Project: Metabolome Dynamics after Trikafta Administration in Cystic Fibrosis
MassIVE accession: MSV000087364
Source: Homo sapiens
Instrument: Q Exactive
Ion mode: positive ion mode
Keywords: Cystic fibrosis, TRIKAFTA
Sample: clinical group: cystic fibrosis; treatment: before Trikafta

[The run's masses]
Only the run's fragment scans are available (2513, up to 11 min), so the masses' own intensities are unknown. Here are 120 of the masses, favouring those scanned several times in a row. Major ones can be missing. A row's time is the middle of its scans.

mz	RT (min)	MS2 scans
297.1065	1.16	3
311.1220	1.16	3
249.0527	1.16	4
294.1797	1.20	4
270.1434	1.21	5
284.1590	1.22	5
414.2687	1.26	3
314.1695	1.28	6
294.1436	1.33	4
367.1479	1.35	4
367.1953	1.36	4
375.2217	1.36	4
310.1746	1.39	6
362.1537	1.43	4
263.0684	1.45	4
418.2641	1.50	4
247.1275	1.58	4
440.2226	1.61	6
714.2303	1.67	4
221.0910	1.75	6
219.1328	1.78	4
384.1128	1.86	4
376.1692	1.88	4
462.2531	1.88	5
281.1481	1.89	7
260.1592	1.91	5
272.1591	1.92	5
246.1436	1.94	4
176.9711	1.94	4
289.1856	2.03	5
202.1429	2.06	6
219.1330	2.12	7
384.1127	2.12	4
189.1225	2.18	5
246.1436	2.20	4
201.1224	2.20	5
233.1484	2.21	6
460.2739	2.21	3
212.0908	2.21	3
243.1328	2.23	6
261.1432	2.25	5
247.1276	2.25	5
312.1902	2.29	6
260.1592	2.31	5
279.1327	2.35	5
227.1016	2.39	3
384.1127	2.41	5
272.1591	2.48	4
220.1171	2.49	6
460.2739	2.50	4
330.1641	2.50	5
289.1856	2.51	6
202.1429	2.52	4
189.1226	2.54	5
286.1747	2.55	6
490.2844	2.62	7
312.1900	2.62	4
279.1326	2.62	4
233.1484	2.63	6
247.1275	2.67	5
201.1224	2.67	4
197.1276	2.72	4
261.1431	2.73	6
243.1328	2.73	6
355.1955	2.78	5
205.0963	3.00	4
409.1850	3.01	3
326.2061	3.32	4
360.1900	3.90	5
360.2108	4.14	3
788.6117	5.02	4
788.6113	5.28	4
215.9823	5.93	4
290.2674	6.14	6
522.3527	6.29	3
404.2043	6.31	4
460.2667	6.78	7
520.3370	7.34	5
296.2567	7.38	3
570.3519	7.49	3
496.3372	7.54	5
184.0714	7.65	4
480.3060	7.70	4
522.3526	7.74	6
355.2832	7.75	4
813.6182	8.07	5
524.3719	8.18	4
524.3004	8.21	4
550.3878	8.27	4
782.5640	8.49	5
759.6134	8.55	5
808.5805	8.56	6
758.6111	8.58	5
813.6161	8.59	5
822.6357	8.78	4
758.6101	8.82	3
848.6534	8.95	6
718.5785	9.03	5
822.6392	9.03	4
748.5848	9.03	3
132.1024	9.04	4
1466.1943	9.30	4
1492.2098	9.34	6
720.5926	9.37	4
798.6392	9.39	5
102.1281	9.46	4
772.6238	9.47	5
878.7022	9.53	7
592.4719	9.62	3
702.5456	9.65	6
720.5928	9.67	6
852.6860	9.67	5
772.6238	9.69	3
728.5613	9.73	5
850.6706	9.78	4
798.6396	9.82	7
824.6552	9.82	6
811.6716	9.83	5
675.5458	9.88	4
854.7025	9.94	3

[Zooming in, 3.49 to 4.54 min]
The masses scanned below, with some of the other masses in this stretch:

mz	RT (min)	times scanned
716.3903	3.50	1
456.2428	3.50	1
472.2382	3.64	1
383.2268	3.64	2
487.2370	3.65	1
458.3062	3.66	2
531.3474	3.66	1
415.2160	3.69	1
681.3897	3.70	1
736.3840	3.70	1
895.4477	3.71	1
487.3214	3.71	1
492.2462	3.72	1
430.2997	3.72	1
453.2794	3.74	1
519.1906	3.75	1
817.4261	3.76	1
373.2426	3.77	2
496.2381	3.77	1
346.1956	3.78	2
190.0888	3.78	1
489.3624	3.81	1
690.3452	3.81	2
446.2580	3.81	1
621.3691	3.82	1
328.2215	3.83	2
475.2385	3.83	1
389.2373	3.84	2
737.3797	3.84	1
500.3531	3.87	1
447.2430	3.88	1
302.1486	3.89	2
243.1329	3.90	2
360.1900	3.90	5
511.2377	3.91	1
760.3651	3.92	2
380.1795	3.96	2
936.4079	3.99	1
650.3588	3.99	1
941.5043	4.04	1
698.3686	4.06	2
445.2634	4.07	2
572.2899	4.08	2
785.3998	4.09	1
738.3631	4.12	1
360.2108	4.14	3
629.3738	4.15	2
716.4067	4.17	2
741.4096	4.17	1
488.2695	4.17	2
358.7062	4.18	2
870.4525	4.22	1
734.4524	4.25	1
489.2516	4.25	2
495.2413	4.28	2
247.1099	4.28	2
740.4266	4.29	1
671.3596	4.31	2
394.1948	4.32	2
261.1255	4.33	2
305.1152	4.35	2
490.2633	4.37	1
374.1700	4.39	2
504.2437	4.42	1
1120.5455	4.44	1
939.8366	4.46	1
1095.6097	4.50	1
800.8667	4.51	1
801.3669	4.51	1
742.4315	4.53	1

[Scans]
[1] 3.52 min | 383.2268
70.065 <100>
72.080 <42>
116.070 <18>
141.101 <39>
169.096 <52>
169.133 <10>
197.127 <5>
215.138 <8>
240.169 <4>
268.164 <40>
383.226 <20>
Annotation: Peaks explained: 268.164 C13H22N3O3+, 169.096 C8H13N2O2+, 141.101 C7H13N2O+, 116.070 C5H10NO2+, 72.080 C4H10N+, 70.065 C4H8N+. C18H31N4O5+; most likely C18H30N4O5 as [M+H]+. No structure assigned.
Chance of each structure for C18H30N4O5 [M+H]+:
- CC(N)C(=O)N1CCCC1C(=O)NC(C(=O)N1CCCC1C(=O)O)C(C)C (in silico) 0.20
- not listed 0.80

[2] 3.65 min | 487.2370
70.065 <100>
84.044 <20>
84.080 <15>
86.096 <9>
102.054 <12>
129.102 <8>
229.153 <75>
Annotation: Assigned ions: 229.153 C11H21N2O3+, 84.080 C5H10N+, 84.044 C4H6NO+, 70.065 C4H8N+. Composition C21H35N4O9+; not identified further.

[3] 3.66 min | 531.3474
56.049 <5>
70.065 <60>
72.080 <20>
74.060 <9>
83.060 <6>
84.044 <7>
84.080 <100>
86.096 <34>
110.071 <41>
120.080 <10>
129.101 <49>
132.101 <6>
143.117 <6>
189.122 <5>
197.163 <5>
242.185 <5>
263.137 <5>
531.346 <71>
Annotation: C24H47N6O7+; most likely C24H46N6O7 as [M+H]+. No structure assigned.
Chance of each structure for C24H46N6O7 [M+H]+:
- CC(C)CC(NC(=O)CNC(=O)C(NC(=O)C(CC(C)C)NC(=O)C(N)CCCCN)C(C)O)C(=O)O (in silico) 0.07
- CCC(C)C(NC(=O)CNC(=O)C(NC(=O)C(CC(C)C)NC(=O)C(N)CCCCN)C(C)O)C(=O)O (in silico) 0.03
- not listed 0.90

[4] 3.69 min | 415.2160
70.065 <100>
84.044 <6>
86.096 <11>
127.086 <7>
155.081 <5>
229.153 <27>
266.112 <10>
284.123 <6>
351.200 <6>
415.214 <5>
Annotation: C18H31N4O7+; most likely C18H30N4O7 as [M+H]+. No structure assigned.
Chance of each structure for C18H30N4O7 [M+H]+:
- CCC(C)C(NC(=O)C1CCCN1C(=O)CNC(=O)C(N)CCC(=O)O)C(=O)O (in silico) 0.06
- CC(C)CC(NC(=O)C1CCCN1C(=O)CNC(=O)C(N)CCC(=O)O)C(=O)O (in silico) 0.04
- not listed 0.90

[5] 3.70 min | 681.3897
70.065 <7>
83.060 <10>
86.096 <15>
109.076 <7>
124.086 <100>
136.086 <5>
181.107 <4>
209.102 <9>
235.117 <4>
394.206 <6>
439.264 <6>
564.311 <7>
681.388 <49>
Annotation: C31H53N8O9+; most likely C31H52N8O9 as [M+H]+. No structure assigned.

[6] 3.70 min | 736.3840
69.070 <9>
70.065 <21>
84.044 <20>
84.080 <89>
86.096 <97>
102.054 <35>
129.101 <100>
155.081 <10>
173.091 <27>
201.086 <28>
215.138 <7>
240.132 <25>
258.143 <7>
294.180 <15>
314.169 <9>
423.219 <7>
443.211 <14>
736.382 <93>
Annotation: Fragment formulas: 129.101 C6H13N2O+, 86.096 C5H12N+. C34H54N7O11+; most likely C34H53N7O11 as [M+H]+. No structure assigned.
Chance of each structure for C34H53N7O11 [M+H]+:
- CCC(C)C(NC(=O)C(CCC(=O)O)NC(=O)C(C)N)C(=O)NC(CCC(=O)O)C(=O)NC(CCCCN)C(=O)NC(Cc1ccccc1)C(=O)O (in silico) 0.12
- not listed 0.88

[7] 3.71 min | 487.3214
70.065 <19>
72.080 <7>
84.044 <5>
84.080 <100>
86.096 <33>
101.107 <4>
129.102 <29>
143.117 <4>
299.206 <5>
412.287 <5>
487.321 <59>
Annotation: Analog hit: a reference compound | CC(C)CC(N)C(=O)NC(CO)C(=O)NC(CCCCN)C(=O)NC(CC(C)C)C(N)=O | [M+H]+ | delta +27.9949 | +CO. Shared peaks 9, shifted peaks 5. Ion C22H43N6O6+, neutral C22H42N6O6. The link is tentative.

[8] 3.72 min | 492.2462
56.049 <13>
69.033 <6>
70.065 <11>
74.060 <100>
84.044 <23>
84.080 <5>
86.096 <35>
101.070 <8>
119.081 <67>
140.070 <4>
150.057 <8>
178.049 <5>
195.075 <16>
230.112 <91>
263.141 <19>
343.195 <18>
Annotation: C20H38N5O7S+; most likely C20H37N5O7S as [M+H]+. No structure assigned.
Chance of each structure for C20H37N5O7S [M+H]+:
- CSCCC(NC(=O)C(CC(C)C)NC(=O)C(CCC(N)=O)NC(=O)C(N)C(C)O)C(=O)O (in silico) 0.11
- CCC(C)C(NC(=O)C(CCC(N)=O)NC(=O)C(N)C(C)O)C(=O)NC(CCSC)C(=O)O (in silico) 0.07
- not listed 0.82

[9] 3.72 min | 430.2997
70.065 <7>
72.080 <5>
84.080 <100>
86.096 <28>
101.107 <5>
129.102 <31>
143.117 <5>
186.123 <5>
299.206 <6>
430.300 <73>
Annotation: Level 3: related to the [M+H]+ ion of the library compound, CC(C)CC(N)C(=O)NC(CO)C(=O)NC(CCCCN)C(=O)NC(CC(C)C)C(N)=O, with -CH3N (-29.0265 Da). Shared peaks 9, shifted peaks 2. Formula C20H39N5O5, [M+H]+. The formula is firmer than the structure.

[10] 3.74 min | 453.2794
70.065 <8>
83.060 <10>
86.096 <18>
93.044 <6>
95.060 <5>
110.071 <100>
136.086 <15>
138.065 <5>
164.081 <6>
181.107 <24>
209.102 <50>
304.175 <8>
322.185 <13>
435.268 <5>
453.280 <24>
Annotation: C21H37N6O5+; most likely C21H36N6O5 as [M+H]+. No structure assigned.

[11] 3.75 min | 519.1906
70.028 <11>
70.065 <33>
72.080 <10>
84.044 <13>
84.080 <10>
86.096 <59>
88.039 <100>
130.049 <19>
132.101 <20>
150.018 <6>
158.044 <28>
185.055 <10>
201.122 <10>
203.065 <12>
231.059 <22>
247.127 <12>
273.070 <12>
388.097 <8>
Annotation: C20H31N4O12+; most likely C20H30N4O12 as [M+H]+. No structure assigned. Class: Carboxylic acids and derivatives.
Chance of each structure for C20H30N4O12 [M+H]+:
- CCC(C)C(NC(=O)C(CC(=O)O)NC(=O)C(CC(=O)O)NC(=O)C(CC(=O)O)NC(C)=O)C(=O)O (in silico) 0.15
- not listed 0.85

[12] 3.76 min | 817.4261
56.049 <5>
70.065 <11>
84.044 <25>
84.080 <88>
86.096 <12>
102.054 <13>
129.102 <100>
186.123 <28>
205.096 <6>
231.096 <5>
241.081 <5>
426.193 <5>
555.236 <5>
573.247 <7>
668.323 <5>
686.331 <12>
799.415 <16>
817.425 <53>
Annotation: Assigned ions: 186.123 C8H16N3O2+, 129.102 C6H13N2O+, 84.080 C5H10N+. C35H61N8O14+; most likely C35H60N8O14 as [M+H]+. No structure assigned.

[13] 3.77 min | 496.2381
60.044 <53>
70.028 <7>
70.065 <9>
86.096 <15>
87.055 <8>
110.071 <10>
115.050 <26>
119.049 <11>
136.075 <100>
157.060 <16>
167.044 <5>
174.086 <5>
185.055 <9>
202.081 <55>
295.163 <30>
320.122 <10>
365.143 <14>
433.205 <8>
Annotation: C22H34N5O8+; most likely C22H33N5O8 as [M+H]+. No structure assigned.
Chance of each structure for C22H33N5O8 [M+H]+:
- CC(C)CC(NC(=O)C(Cc1ccc(O)cc1)NC(=O)C(CC(N)=O)NC(=O)C(N)CO)C(=O)O (in silico) 0.09
- CCC(C)C(NC(=O)C(Cc1ccc(O)cc1)NC(=O)C(CC(N)=O)NC(=O)C(N)CO)C(=O)O (in silico) 0.06
- not listed 0.85

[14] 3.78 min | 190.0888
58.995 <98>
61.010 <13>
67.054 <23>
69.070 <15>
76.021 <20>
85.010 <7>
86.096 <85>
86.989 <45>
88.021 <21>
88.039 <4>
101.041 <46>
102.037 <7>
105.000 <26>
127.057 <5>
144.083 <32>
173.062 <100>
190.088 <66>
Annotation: Assigned ions: 173.062 C8H13O2S+, 86.096 C5H12N+, 58.995 C2H3S+. C8H16NO2S+; most likely C8H15NO2S as [M+H]+. No structure assigned. Class: Carboxylic acids and derivatives.
Chance of each structure for C8H15NO2S [M+H]+:
- 2-(2-methylpropyl)-1,3-thiazolidine-4-carboxylic acid, CC(C)CC1NC(C(=O)O)CS1 0.35
- 2-butyl-1,3-thiazolidine-4-carboxylic acid, CCCCC1NC(C(=O)O)CS1 0.17
- 2-butan-2-yl-1,3-thiazolidine-4-carboxylic acid, CCC(C)C1NC(C(=O)O)CS1 0.03
- not listed 0.45

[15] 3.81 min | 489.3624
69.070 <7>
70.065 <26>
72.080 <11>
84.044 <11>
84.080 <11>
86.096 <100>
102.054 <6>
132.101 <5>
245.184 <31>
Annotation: Composition C24H49N4O6+; not identified further.
Chance of each structure for C12H24N2O3 [2M+H]+:
- H-Leu-Ile-OH, CCC(C)C(NC(=O)C(N)CC(C)C)C(=O)O 0.27
- Leucylleucine, CC(C)CC(N)C(=O)NC(CC(C)C)C(=O)O 0.13
- Isoleucylisoleucine, CCC(C)C(N)C(=O)NC(C(=O)O)C(C)CC 0.11
- H-Ile-Leu-OH, CCC(C)C(N)C(=O)NC(CC(C)C)C(=O)O 0.09
- not listed 0.40

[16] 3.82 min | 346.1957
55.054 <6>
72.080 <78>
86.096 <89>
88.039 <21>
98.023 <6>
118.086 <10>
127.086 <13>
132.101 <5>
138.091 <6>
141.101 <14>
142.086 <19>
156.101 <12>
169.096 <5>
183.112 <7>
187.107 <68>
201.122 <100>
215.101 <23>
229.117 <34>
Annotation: Fragment formulas: 201.122 C9H17N2O3+, 187.107 C8H15N2O3+, 86.096 C5H12N+, 72.080 C4H10N+. C15H28N3O6+; most likely C15H27N3O6 as [M+H]+. No structure assigned.
Chance of each structure for C15H27N3O6 [M+H]+:
- Val-Asp-Ile, CCC(C)C(NC(=O)C(CC(=O)O)NC(=O)C(N)C(C)C)C(=O)O 0.09
- Val-Asp-Leu, CC(C)CC(NC(=O)C(CC(=O)O)NC(=O)C(N)C(C)C)C(=O)O 0.07
- not listed 0.84

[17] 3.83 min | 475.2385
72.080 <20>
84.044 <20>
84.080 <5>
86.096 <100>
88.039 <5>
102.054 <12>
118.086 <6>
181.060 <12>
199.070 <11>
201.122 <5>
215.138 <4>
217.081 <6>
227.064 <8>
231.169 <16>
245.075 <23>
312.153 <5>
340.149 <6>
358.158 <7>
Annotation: Peaks explained: 245.075 C9H13N2O6+, 86.096 C5H12N+, 84.044 C4H6NO+, 72.080 C4H10N+. C20H35N4O9+; most likely C20H34N4O9 as [M+H]+. No structure assigned.

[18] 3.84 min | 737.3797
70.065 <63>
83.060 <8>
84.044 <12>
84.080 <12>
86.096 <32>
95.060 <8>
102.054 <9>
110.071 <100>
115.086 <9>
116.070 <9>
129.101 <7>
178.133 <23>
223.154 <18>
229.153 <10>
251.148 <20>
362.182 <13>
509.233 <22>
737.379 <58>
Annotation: Assigned product ions: 110.071 C5H8N3+, 86.096 C5H12N+, 70.065 C4H8N+. C33H53N8O11+; most likely C33H52N8O11 as [M+H]+. No structure assigned. Class: Polypeptides.

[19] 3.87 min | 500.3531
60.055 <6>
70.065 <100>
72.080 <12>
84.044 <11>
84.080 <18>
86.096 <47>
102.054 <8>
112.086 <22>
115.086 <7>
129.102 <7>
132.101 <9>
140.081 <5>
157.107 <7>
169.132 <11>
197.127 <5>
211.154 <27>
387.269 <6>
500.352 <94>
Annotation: C23H46N7O5+; most likely C23H45N7O5 as [M+H]+. No structure assigned.

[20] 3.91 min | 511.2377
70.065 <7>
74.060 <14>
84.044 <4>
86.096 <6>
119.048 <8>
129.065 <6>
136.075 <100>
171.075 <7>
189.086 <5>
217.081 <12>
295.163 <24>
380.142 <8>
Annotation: C23H35N4O9+; most likely C23H34N4O9 as [M+H]+. No structure assigned. Class: Polypeptides.
Chance of each structure for C23H34N4O9 [M+H]+:
- CC(C)CC(NC(=O)C(Cc1ccc(O)cc1)NC(=O)C(CC(=O)O)NC(=O)C(N)C(C)O)C(=O)O (in silico) 0.06
- CCC(C)C(NC(=O)C(Cc1ccc(O)cc1)NC(=O)C(CC(=O)O)NC(=O)C(N)C(C)O)C(=O)O (in silico) 0.06
- not listed 0.88

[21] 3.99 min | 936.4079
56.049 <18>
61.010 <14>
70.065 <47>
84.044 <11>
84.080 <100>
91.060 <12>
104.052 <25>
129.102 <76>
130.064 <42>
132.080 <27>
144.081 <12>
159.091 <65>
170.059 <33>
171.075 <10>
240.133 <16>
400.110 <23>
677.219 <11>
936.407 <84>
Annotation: C41H62N9O14S+; most likely C41H61N9O14S as [M+H]+. No structure assigned.

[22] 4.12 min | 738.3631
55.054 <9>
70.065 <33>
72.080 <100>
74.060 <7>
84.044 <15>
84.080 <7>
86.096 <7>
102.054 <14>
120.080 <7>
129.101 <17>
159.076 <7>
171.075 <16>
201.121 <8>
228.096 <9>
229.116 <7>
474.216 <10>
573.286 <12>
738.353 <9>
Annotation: By mass alone: 171.075 C7H11N2O3+, 102.054 C4H8NO2+, 84.044 C4H6NO+, 72.080 C4H10N+, 70.065 C4H8N+. Possible markers: 84.044 (glutamate or glutamine fragment), 70.065 (proline immonium).

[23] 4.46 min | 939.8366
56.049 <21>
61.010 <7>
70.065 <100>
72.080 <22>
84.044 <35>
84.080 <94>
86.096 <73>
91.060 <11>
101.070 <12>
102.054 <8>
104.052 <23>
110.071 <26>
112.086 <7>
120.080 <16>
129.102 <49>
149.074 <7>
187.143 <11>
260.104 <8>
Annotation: By mass alone: 129.102 C6H13N2O+, 86.096 C5H12N+, 84.080 C5H10N+, 84.044 C4H6NO+, 70.065 C4H8N+. Possible markers: 86.096 (leucine or isoleucine immonium), 84.080 (lysine or pipecolate immonium), 84.044 (glutamate or glutamine fragment).

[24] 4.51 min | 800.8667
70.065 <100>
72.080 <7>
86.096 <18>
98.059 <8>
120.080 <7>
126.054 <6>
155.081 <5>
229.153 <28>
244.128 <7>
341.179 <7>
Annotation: By mass alone: 120.080 C8H10N+, 86.096 C5H12N+, 72.080 C4H10N+, 70.065 C4H8N+. Possible markers: 70.065 (proline immonium).

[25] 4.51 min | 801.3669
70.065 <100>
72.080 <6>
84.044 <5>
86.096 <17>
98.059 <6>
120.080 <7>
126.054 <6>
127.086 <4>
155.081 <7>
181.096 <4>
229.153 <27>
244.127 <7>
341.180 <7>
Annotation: By mass alone: 120.080 C8H10N+, 86.096 C5H12N+, 72.080 C4H10N+, 70.065 C4H8N+. Possible markers: 70.065 (proline immonium).

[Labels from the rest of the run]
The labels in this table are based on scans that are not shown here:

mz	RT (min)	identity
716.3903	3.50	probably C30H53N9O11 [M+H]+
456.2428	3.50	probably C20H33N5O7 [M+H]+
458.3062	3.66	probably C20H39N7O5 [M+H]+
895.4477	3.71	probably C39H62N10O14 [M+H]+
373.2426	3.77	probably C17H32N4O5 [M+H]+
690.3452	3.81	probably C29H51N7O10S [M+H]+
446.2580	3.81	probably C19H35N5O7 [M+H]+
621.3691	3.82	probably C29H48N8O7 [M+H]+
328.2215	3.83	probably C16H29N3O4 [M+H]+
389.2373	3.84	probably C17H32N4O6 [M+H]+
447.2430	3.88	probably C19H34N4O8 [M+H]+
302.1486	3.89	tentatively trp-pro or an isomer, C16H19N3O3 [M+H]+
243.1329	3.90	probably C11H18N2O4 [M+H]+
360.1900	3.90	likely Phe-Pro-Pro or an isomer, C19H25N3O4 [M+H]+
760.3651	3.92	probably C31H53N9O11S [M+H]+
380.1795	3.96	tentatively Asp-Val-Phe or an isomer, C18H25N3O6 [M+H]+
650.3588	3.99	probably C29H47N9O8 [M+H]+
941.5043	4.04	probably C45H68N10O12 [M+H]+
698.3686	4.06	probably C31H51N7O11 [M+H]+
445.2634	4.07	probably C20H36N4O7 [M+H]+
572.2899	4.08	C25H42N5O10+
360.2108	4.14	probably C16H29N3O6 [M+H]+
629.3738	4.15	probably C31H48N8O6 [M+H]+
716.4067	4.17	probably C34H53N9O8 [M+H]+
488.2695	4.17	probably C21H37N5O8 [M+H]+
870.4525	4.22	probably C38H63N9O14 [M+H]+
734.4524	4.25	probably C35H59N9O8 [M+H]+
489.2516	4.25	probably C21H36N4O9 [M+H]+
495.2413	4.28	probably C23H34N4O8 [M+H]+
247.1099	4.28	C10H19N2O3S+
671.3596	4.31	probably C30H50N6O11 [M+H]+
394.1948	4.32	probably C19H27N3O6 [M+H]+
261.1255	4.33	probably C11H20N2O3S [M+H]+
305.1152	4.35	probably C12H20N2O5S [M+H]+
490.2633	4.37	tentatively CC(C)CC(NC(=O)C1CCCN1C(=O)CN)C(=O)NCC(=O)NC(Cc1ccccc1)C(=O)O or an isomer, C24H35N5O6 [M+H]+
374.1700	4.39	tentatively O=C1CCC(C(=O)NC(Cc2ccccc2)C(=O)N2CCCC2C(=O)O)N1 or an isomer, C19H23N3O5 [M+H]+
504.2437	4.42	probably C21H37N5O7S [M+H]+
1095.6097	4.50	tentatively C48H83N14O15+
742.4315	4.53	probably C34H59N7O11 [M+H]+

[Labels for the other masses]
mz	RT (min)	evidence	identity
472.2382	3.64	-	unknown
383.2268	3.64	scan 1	probably C18H30N4O5 [M+H]+
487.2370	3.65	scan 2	C21H35N4O9+
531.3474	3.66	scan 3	probably C24H46N6O7 [M+H]+
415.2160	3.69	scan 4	probably C18H30N4O7 [M+H]+
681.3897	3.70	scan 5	probably C31H52N8O9 [M+H]+
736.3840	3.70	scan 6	probably C34H53N7O11 [M+H]+
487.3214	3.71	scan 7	probably C22H42N6O6 [M+H]+
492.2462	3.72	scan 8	probably C20H37N5O7S [M+H]+
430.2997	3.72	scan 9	probably C20H39N5O5 [M+H]+
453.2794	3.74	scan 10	probably C21H36N6O5 [M+H]+
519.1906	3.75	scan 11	probably C20H30N4O12 [M+H]+
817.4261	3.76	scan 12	probably C35H60N8O14 [M+H]+
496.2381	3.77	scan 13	probably C22H33N5O8 [M+H]+
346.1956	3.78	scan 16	probably C15H27N3O6 [M+H]+
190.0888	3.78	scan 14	probably C8H15NO2S [M+H]+
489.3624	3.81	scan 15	C24H49N4O6+
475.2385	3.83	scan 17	probably C20H34N4O9 [M+H]+
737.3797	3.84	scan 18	probably C33H52N8O11 [M+H]+
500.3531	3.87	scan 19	probably C23H45N7O5 [M+H]+
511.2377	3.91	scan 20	probably C23H34N4O9 [M+H]+
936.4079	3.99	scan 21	probably C41H61N9O14S [M+H]+
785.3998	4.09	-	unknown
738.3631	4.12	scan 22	unknown
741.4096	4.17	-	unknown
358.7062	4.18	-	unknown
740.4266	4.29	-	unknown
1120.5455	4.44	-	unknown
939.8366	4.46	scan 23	unknown
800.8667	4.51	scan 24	unknown
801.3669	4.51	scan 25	unknown